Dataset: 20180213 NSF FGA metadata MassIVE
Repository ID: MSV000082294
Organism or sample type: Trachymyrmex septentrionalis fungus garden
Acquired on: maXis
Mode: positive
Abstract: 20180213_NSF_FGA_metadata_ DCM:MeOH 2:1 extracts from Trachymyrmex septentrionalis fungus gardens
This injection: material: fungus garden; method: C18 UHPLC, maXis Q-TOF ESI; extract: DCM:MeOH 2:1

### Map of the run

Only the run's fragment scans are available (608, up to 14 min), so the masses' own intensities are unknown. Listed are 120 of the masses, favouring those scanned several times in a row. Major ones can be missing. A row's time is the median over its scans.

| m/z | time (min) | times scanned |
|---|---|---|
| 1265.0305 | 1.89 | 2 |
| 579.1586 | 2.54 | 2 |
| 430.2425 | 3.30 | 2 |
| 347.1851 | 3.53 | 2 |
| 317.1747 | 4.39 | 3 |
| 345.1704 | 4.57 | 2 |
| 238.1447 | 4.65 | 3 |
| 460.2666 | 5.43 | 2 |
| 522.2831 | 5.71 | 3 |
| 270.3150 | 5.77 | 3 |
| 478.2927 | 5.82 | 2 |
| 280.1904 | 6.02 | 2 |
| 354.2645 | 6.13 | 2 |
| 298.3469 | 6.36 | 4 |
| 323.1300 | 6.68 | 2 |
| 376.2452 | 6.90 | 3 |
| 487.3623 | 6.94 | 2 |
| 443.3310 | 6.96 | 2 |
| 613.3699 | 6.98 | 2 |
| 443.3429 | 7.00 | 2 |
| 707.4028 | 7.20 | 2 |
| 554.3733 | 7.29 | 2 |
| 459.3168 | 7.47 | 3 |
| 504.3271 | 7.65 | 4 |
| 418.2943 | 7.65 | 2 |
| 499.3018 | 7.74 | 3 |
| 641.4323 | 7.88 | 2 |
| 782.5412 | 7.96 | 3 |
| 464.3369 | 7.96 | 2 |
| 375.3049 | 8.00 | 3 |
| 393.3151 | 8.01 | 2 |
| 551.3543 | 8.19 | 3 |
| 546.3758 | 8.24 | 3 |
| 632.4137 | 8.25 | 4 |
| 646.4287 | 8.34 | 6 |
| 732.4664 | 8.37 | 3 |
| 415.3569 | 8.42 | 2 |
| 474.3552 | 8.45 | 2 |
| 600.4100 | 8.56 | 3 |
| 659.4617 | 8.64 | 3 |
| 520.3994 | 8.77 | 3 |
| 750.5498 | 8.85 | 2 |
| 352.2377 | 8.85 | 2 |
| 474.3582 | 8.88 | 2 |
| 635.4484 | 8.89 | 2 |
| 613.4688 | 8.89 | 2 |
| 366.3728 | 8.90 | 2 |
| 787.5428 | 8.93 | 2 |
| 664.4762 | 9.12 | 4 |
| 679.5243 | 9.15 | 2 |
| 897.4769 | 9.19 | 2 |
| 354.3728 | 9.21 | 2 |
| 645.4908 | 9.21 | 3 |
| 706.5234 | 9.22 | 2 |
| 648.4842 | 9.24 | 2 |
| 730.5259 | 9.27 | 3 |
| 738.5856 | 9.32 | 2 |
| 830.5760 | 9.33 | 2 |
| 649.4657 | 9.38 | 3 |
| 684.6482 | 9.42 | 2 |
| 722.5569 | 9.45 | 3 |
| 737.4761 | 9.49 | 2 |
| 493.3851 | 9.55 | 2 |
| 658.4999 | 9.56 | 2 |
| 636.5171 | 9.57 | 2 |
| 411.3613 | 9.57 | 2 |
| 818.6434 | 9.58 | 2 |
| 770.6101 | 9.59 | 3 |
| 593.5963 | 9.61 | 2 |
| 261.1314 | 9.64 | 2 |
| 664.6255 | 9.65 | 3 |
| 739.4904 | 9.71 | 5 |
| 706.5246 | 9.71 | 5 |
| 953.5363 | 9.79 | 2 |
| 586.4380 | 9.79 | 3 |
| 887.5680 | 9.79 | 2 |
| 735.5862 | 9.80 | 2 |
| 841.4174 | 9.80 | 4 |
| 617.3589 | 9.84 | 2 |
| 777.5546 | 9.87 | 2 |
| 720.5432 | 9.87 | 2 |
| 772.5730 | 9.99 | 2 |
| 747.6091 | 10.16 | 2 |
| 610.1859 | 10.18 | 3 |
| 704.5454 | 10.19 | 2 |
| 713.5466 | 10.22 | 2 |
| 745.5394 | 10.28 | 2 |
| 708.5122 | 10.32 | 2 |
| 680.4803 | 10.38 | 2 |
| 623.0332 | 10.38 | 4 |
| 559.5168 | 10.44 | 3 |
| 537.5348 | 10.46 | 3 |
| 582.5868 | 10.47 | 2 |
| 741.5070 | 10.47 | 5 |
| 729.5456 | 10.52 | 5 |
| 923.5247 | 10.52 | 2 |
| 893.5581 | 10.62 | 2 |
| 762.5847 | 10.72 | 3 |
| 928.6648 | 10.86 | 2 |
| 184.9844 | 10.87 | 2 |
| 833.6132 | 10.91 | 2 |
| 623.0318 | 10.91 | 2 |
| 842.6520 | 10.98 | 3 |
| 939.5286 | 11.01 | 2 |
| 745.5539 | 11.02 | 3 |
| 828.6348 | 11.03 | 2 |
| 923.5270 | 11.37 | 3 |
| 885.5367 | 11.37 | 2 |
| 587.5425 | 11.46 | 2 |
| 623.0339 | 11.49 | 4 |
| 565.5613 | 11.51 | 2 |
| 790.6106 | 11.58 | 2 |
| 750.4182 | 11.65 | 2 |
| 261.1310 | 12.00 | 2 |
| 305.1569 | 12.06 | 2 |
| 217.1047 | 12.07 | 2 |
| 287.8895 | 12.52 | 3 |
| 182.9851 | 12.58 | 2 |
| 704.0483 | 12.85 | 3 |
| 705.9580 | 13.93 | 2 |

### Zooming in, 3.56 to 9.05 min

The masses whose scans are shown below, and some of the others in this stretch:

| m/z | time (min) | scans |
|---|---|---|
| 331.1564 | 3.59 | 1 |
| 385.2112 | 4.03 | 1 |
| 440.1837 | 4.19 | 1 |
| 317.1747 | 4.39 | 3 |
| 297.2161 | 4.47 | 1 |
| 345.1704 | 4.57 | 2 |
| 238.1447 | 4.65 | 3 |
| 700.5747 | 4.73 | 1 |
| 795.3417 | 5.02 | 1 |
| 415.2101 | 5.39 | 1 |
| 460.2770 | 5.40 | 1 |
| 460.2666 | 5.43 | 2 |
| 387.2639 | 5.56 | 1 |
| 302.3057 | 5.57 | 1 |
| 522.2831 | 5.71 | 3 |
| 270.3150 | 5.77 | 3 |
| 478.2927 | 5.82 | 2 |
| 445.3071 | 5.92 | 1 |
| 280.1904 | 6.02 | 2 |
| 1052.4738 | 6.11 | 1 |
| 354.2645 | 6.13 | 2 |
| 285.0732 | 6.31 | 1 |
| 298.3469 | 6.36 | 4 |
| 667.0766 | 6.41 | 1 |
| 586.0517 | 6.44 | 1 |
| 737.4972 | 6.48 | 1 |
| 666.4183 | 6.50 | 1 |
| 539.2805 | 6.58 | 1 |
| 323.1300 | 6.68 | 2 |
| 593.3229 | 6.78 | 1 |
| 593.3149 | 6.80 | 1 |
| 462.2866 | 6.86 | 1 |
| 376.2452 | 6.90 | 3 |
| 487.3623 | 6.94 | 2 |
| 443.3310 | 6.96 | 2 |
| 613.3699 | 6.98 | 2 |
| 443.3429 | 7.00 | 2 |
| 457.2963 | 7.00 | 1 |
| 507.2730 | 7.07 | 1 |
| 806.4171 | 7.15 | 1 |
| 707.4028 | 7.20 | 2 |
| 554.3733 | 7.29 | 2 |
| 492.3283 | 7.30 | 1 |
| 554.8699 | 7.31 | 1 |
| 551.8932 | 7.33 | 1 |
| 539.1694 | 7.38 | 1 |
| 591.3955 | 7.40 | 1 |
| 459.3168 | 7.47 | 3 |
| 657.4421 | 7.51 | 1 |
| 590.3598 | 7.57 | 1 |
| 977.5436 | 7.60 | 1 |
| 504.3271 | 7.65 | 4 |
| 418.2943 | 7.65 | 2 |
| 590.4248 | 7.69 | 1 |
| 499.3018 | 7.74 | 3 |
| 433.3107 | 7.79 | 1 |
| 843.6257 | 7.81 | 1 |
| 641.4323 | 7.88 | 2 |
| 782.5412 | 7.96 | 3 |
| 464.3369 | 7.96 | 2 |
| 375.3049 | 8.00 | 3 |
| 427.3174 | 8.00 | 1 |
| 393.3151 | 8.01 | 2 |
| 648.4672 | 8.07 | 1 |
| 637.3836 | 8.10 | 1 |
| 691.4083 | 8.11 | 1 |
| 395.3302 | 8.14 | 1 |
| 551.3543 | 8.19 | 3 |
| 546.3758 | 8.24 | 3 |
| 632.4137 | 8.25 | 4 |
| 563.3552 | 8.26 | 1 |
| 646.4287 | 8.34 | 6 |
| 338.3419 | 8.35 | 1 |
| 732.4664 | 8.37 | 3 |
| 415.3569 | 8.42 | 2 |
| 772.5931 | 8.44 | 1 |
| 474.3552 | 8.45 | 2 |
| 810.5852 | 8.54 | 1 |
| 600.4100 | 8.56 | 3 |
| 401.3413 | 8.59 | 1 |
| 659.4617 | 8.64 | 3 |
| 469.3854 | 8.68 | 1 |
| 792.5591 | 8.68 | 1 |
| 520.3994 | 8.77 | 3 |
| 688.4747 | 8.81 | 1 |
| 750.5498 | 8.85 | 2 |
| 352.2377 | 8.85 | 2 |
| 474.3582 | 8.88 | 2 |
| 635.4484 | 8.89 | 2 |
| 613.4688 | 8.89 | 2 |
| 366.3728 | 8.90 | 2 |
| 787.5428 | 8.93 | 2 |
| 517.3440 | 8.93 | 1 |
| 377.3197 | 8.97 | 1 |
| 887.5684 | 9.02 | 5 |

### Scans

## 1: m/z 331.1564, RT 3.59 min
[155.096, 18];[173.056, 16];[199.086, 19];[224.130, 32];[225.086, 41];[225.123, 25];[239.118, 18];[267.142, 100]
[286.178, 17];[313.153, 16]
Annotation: Best ion formula, uncertain: C19H23O5+. A better scan would help confirm this. Much of the strong signal is not assigned to this ion.

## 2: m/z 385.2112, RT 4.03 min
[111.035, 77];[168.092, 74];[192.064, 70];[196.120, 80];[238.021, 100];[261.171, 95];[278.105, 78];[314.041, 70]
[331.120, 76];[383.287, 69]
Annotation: Best ion formula, uncertain: C22H29N2O4+.

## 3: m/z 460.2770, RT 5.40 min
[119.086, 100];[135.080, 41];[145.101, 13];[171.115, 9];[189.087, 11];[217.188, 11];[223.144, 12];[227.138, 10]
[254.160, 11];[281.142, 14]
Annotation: Small ions: 145.101 C11H13+, 119.086 C9H11+. No formula scored well. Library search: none.

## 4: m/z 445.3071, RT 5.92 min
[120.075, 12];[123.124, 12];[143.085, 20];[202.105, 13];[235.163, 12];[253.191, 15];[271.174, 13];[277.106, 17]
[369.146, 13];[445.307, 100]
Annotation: Small ions: 143.085 C11H11+. No formula scored well. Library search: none.

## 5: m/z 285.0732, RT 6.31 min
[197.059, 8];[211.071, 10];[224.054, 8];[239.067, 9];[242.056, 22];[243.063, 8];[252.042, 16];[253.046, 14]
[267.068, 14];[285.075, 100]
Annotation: Neutral losses: CH4O to 253.046, C2H2O to 243.063, CH2O2 to 239.067. No formula scored well. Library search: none.

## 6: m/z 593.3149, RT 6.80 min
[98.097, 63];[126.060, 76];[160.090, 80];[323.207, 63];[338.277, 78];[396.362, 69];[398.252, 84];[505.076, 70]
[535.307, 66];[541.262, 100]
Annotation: Small ions: 98.097 C6H12N+. No formula scored well. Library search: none.

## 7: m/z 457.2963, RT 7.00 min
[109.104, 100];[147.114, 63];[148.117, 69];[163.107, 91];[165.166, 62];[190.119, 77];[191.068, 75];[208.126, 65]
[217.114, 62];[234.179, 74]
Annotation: Best ion formula, uncertain: C28H41O5+. A better scan would help confirm this.

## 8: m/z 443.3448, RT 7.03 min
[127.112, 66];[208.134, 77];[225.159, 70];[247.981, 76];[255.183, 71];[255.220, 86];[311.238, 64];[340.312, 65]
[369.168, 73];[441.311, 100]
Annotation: No formula scored well. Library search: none.

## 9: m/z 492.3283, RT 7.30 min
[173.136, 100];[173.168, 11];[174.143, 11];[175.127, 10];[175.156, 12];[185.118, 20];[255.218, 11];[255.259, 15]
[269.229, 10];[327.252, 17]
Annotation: Best ion formula, uncertain: C28H46NO6+. A better scan would help confirm this. Much of the strong signal is not assigned to this ion.

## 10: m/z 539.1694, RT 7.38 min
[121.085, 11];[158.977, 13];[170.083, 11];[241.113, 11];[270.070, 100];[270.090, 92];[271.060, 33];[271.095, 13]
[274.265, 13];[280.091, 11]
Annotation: The ion at 270.090 would be the monomer if this is a proton-bound dimer. Small ions: 121.085 C5H13O3+. Tentative formulas, best first: C18H32N2NaO15+ 0.12. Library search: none.

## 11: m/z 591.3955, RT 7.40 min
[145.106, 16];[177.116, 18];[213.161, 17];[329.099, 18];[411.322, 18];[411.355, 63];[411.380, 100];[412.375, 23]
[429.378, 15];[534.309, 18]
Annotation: No formula scored well. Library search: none.

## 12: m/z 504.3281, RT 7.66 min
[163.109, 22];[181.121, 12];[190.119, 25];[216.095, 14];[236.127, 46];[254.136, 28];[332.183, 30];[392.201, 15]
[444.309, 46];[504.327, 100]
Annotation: Best ion formula, uncertain: C27H47NNaO6+.
Assigned peaks:
163.109 C9H16NaO+
190.119 C10H17NNaO+
236.127 C13H18NO3+
332.183 C17H27NNaO4+
392.201 C19H31NNaO6+
504.327 precursor

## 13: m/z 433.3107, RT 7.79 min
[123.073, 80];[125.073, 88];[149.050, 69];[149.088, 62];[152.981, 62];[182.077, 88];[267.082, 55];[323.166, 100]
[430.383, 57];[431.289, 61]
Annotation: Best ion formula, uncertain: C28H42NaO2+. This ion alone may not settle the call. Much of the strong signal is not assigned to this ion.

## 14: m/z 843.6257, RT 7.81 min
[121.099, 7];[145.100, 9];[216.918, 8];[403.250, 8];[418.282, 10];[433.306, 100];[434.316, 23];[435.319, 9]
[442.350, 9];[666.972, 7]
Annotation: Best ion formula, uncertain: C56H84NaO4+. This ion alone may not settle the call.
Assigned peaks:
145.100 C11H13+

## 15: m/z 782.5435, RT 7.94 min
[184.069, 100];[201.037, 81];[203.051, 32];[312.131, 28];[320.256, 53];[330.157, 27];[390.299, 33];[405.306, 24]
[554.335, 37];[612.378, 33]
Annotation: No formula scored well. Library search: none.

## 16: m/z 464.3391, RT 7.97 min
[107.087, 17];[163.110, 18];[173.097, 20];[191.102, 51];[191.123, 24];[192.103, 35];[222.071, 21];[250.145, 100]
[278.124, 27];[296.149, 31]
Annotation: Best ion formula, uncertain: C27H46NO5+. A better scan would help confirm this. Much of the strong signal is not assigned to this ion.

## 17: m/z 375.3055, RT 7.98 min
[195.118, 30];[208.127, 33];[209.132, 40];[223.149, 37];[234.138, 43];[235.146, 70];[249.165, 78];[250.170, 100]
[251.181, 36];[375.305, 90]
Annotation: Tentative formulas, best first: C28H39+ 0.72. Assuming C28H39+: assigned ions: 249.165 C19H21+, 235.146 C18H19+, 223.149 C17H19+, 209.132 C16H17+, 195.118 C15H15+. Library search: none.

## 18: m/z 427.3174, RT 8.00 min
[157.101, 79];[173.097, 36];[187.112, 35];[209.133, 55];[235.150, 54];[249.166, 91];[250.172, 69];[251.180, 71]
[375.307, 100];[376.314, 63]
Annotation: Best ion formula, uncertain: C28H43O3+. A better scan would help confirm this.

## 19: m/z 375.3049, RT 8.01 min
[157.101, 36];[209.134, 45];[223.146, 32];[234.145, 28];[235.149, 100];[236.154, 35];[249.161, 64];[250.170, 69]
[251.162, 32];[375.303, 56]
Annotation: Best ion formula, uncertain: C28H39+. This ion alone may not settle the call.
Assigned peaks:
157.101 C12H13+
209.134 C16H17+
223.146 C17H19+
235.149 C18H19+
249.161 C19H21+
375.303 precursor

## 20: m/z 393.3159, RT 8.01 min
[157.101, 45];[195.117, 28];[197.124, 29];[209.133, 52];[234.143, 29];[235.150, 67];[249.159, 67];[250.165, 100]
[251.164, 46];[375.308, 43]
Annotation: Best ion formula, uncertain: C28H41O+. A better scan would help confirm this. Much of the strong signal is not assigned to this ion.

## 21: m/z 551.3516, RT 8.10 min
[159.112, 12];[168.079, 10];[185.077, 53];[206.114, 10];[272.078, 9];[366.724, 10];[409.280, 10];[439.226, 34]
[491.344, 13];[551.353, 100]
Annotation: Best ion formula, uncertain: C29H52NaO8+. A better scan would help confirm this.
Assigned peaks:
185.077 C7H14NaO4+
409.280 C20H41O8+
439.226 C21H36NaO8+
551.353 precursor

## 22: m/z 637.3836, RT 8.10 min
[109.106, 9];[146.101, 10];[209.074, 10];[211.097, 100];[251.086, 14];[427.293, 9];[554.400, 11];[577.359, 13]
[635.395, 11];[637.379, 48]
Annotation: Neutral losses: C2H4O2 to 577.359. No formula scored well. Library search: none.

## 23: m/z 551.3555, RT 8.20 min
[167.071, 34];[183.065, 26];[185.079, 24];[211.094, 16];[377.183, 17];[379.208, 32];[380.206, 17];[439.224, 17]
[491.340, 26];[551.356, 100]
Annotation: Best ion formula, uncertain: C29H52NaO8+. A better scan would help confirm this.

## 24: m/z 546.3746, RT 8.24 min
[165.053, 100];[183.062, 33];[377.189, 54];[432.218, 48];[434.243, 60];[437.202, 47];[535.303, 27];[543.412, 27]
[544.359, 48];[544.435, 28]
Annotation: No formula scored well. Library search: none.

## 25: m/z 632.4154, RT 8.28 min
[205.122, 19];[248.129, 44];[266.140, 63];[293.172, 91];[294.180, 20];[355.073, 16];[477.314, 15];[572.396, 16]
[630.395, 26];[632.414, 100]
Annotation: Best ion formula, uncertain: C36H58NO8+.
Assigned peaks:
205.122 C13H17O2+
248.129 C14H18NO3+
266.140 C14H20NO4+
293.172 C17H25O4+
572.396 C34H54NO6+
632.414 precursor

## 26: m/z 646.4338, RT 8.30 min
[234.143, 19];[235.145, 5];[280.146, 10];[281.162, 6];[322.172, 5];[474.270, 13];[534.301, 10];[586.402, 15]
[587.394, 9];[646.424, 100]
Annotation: Best ion formula, uncertain: C35H61NNaO8+. A better scan would help confirm this.
Assigned peaks:
534.301 C27H45NNaO8+
586.402 C33H57NNaO6+
646.424 precursor

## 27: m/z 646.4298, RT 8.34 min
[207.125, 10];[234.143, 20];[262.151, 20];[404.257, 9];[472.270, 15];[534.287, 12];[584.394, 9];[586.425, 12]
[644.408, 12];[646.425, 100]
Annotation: Ion C35H61NNaO8+, likely [M+Na]+ of C35H61NO8; structure open. A better scan would help confirm this.
Assigned peaks:
472.270 C25H39NNaO6+
646.425 precursor

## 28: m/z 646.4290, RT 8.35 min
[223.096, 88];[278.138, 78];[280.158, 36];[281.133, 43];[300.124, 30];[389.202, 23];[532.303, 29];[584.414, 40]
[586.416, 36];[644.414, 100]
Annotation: Ion C35H61NNaO8+, likely [M+Na]+ of C35H61NO8; structure open. A better scan would help confirm this.
Assigned peaks:
223.096 C12H15O4+
278.138 C15H20NO4+
300.124 C17H18NO4+

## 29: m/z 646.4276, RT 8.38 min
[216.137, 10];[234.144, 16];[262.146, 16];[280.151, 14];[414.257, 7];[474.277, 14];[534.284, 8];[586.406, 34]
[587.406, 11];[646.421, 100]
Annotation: Neutral losses: C2H4O2 to 586.406. No formula scored well. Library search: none.

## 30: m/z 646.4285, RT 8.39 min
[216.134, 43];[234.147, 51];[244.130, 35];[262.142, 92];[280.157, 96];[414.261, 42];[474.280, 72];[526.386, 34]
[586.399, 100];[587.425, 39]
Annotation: Ion C35H61NNaO8+, likely [M+Na]+ of C35H61NO8; structure open.
Assigned peaks:
216.134 C12H19NNaO+
244.130 C13H19NNaO2+
414.261 C23H37NNaO4+
474.280 C25H41NNaO6+
587.425 C34H60NaO6+

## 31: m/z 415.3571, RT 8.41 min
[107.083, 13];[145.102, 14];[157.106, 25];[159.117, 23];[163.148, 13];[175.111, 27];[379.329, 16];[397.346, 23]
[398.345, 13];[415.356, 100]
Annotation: Ion formula C28H47O2+; adduct and structure open.

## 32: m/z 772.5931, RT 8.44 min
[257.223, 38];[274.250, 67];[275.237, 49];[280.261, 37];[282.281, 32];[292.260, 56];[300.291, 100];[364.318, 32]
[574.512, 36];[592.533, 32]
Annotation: Neutral losses: C6H12O6 to 592.533. No formula scored well. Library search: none.

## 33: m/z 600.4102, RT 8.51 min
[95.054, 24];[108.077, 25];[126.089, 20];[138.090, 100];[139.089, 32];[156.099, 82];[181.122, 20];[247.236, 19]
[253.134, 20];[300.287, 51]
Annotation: Best ion formula, uncertain: C32H58NO9+. A better scan would help confirm this.

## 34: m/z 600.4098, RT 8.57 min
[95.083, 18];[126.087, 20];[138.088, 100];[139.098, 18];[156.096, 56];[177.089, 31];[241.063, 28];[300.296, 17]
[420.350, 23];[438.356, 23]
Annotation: Best ion formula, uncertain: C32H58NO9+. A better scan would help confirm this. Much of the strong signal is not assigned to this ion.

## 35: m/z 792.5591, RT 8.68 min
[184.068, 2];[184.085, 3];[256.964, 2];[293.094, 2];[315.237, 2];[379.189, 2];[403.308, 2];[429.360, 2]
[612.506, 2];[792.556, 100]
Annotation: Tentatively the lipid HexCer 37:3;O4 (C43H79NO10, [M+Na]+). This ion alone may not settle the call.

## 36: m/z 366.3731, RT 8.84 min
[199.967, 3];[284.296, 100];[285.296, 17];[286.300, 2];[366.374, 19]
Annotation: [M+H]+ of C24H47NO; a weak lead is N-cyclohexyloctadecanamide, CCCCCCCCCCCCCCCCCC(=O)NC1CCCCC1 or something close to it.
Assigned peaks:
284.296 C18H38NO+
366.374 precursor

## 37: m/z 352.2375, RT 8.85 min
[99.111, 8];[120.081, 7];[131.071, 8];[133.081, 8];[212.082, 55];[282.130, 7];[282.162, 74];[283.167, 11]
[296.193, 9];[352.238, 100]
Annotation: Best ion formula, uncertain: C22H30N3O+.

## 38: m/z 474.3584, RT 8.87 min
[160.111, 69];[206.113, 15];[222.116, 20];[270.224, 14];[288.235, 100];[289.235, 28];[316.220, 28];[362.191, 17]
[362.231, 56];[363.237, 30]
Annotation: Best ion formula, uncertain: C29H48NO4+. A better scan would help confirm this.

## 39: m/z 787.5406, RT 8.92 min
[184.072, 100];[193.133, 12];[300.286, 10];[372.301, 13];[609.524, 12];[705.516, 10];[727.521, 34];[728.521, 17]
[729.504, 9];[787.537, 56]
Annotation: Neutral losses: C2H4O2 to 727.521. No formula scored well. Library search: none.

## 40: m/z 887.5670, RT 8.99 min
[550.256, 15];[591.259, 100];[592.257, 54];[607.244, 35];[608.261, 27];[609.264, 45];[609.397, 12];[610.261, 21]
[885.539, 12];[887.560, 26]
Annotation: Best ion formula, uncertain: C55H75N4O6+. Class: Tetrapyrroles and derivatives.
Assigned peaks:
550.256 C35H36NO5+
591.259 C35H35N4O5+
887.560 precursor
Structure candidates for C55H74N4O6 [M+H]+, most likely first:
20% Bacteriochlorophyll B, CC=C1c2cc3[nH]c4c(c3C)C(=O)C(C(=O)OC)c4c3nc(cc4[nH]c(cc(n2)C1C)c(C(C)=O)c4C)C(C)C3CCC(=O)OCC=C(C)CCCC(C)CCCC(C)CCCC(C)C
4% C=Cc1c2[nH]c(c1C)C=C1NC(=C3c4[nH]c(c(C)c4C(=O)C3C(=O)OC)C=c3[nH]c(c(C=O)c3CC)=C2)C(CCC(=O)OCC=C(C)CCCC(C)CCCC(C)CCCC(C)C)C1C
76% other

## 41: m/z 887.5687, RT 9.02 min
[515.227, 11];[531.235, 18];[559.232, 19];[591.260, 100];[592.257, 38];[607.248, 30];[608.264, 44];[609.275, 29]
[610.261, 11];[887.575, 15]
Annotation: Best ion formula, uncertain: C55H75N4O6+.
Assigned peaks:
559.232 C34H31N4O4+
591.260 C35H35N4O5+
887.575 precursor
Structure candidates for C55H74N4O6 [M+H]+, most likely first:
20% Bacteriochlorophyll B, CC=C1c2cc3[nH]c4c(c3C)C(=O)C(C(=O)OC)c4c3nc(cc4[nH]c(cc(n2)C1C)c(C(C)=O)c4C)C(C)C3CCC(=O)OCC=C(C)CCCC(C)CCCC(C)CCCC(C)C
5% C=Cc1c2[nH]c(c1C)C=C1NC(=C3c4[nH]c(c(C)c4C(=O)C3C(=O)OC)C=c3[nH]c(c(C=O)c3CC)=C2)C(CCC(=O)OCC=C(C)CCCC(C)CCCC(C)CCCC(C)C)C1C
75% other

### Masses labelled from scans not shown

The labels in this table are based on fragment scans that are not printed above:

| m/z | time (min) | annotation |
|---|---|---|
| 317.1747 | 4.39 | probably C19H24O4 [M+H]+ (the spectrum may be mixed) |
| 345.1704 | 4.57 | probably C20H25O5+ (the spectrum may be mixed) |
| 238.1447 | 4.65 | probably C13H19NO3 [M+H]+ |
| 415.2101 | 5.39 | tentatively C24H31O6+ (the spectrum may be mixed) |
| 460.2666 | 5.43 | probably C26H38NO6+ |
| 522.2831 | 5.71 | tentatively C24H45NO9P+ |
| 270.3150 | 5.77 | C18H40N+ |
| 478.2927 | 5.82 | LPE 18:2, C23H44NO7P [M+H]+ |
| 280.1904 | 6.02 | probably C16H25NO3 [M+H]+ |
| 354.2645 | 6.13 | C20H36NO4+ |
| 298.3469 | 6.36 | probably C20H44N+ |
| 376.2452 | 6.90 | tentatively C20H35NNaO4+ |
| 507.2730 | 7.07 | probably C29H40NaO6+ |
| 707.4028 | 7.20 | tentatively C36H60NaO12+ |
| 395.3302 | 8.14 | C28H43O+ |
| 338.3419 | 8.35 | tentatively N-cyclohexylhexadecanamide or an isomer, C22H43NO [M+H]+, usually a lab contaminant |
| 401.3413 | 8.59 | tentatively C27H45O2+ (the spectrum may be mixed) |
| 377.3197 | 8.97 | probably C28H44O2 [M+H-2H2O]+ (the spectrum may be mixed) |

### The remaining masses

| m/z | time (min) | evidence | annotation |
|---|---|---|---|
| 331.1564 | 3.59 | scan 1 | tentatively C19H23O5+ (the spectrum may be mixed) |
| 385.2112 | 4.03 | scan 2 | tentatively C22H29N2O4+ |
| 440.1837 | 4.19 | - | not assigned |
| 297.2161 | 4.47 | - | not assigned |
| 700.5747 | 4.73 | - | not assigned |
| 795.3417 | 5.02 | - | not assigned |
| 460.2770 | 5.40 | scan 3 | not assigned |
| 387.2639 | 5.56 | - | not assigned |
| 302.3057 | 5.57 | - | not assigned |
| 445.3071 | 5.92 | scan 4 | not assigned |
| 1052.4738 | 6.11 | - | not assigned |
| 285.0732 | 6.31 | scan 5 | not assigned |
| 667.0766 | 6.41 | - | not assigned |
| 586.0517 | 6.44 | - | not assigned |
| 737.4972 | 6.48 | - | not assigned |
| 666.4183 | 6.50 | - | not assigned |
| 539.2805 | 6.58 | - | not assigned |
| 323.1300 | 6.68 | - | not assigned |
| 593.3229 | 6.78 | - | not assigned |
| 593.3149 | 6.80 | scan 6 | not assigned |
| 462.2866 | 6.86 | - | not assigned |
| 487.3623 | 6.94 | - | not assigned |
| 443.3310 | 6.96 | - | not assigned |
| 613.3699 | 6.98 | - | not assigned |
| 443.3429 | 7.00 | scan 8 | not assigned |
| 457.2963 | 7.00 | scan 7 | tentatively C28H41O5+ |
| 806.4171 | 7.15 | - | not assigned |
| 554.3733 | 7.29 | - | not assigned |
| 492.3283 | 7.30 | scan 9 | tentatively C28H46NO6+ (the spectrum may be mixed) |
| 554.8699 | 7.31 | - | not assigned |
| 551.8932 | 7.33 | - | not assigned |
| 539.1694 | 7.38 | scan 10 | not assigned |
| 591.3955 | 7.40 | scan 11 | not assigned |
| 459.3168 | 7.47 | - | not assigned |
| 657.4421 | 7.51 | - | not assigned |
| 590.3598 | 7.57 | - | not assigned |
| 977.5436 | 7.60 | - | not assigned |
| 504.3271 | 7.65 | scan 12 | tentatively C27H47NNaO6+ |
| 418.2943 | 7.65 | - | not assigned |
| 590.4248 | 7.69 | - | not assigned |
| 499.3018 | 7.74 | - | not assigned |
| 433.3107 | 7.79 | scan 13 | tentatively C28H42NaO2+ (the spectrum may be mixed) |
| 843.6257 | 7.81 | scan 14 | tentatively C56H84NaO4+ |
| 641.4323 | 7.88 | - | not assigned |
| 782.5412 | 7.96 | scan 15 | not assigned |
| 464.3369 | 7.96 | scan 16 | tentatively C27H46NO5+ (the spectrum may be mixed) |
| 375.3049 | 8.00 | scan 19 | tentatively C28H39+ |
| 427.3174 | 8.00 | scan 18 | tentatively C28H43O3+ |
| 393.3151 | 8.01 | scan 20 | tentatively C28H41O+ (the spectrum may be mixed) |
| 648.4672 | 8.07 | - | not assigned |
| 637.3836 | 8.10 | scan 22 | not assigned |
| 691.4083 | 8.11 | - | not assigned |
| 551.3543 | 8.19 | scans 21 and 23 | tentatively C29H52NaO8+ |
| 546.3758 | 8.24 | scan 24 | not assigned |
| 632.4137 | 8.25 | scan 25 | tentatively C36H58NO8+ |
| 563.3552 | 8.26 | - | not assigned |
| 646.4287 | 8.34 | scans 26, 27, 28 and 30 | probably C35H61NO8 [M+Na]+ |
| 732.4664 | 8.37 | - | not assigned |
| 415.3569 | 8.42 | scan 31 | probably C28H47O2+ |
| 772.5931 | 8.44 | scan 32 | not assigned |
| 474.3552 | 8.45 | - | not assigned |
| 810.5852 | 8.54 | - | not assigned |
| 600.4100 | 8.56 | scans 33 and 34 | tentatively C32H58NO9+ |
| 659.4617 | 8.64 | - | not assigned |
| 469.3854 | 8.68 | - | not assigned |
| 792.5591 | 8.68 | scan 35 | tentatively HexCer 37:3;O4, C43H79NO10 [M+Na]+ |
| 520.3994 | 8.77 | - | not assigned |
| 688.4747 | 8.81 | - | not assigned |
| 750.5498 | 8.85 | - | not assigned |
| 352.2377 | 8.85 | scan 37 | tentatively C22H30N3O+ |
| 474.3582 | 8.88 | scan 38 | tentatively C29H48NO4+ |
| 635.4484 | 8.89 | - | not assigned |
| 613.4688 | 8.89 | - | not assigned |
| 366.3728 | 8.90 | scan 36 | tentatively N-cyclohexyloctadecanamide or an isomer, C24H47NO [M+H]+, usually a lab contaminant |
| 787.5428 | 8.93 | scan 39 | not assigned |
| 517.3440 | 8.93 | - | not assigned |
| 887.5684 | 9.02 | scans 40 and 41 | tentatively C55H75N4O6+ |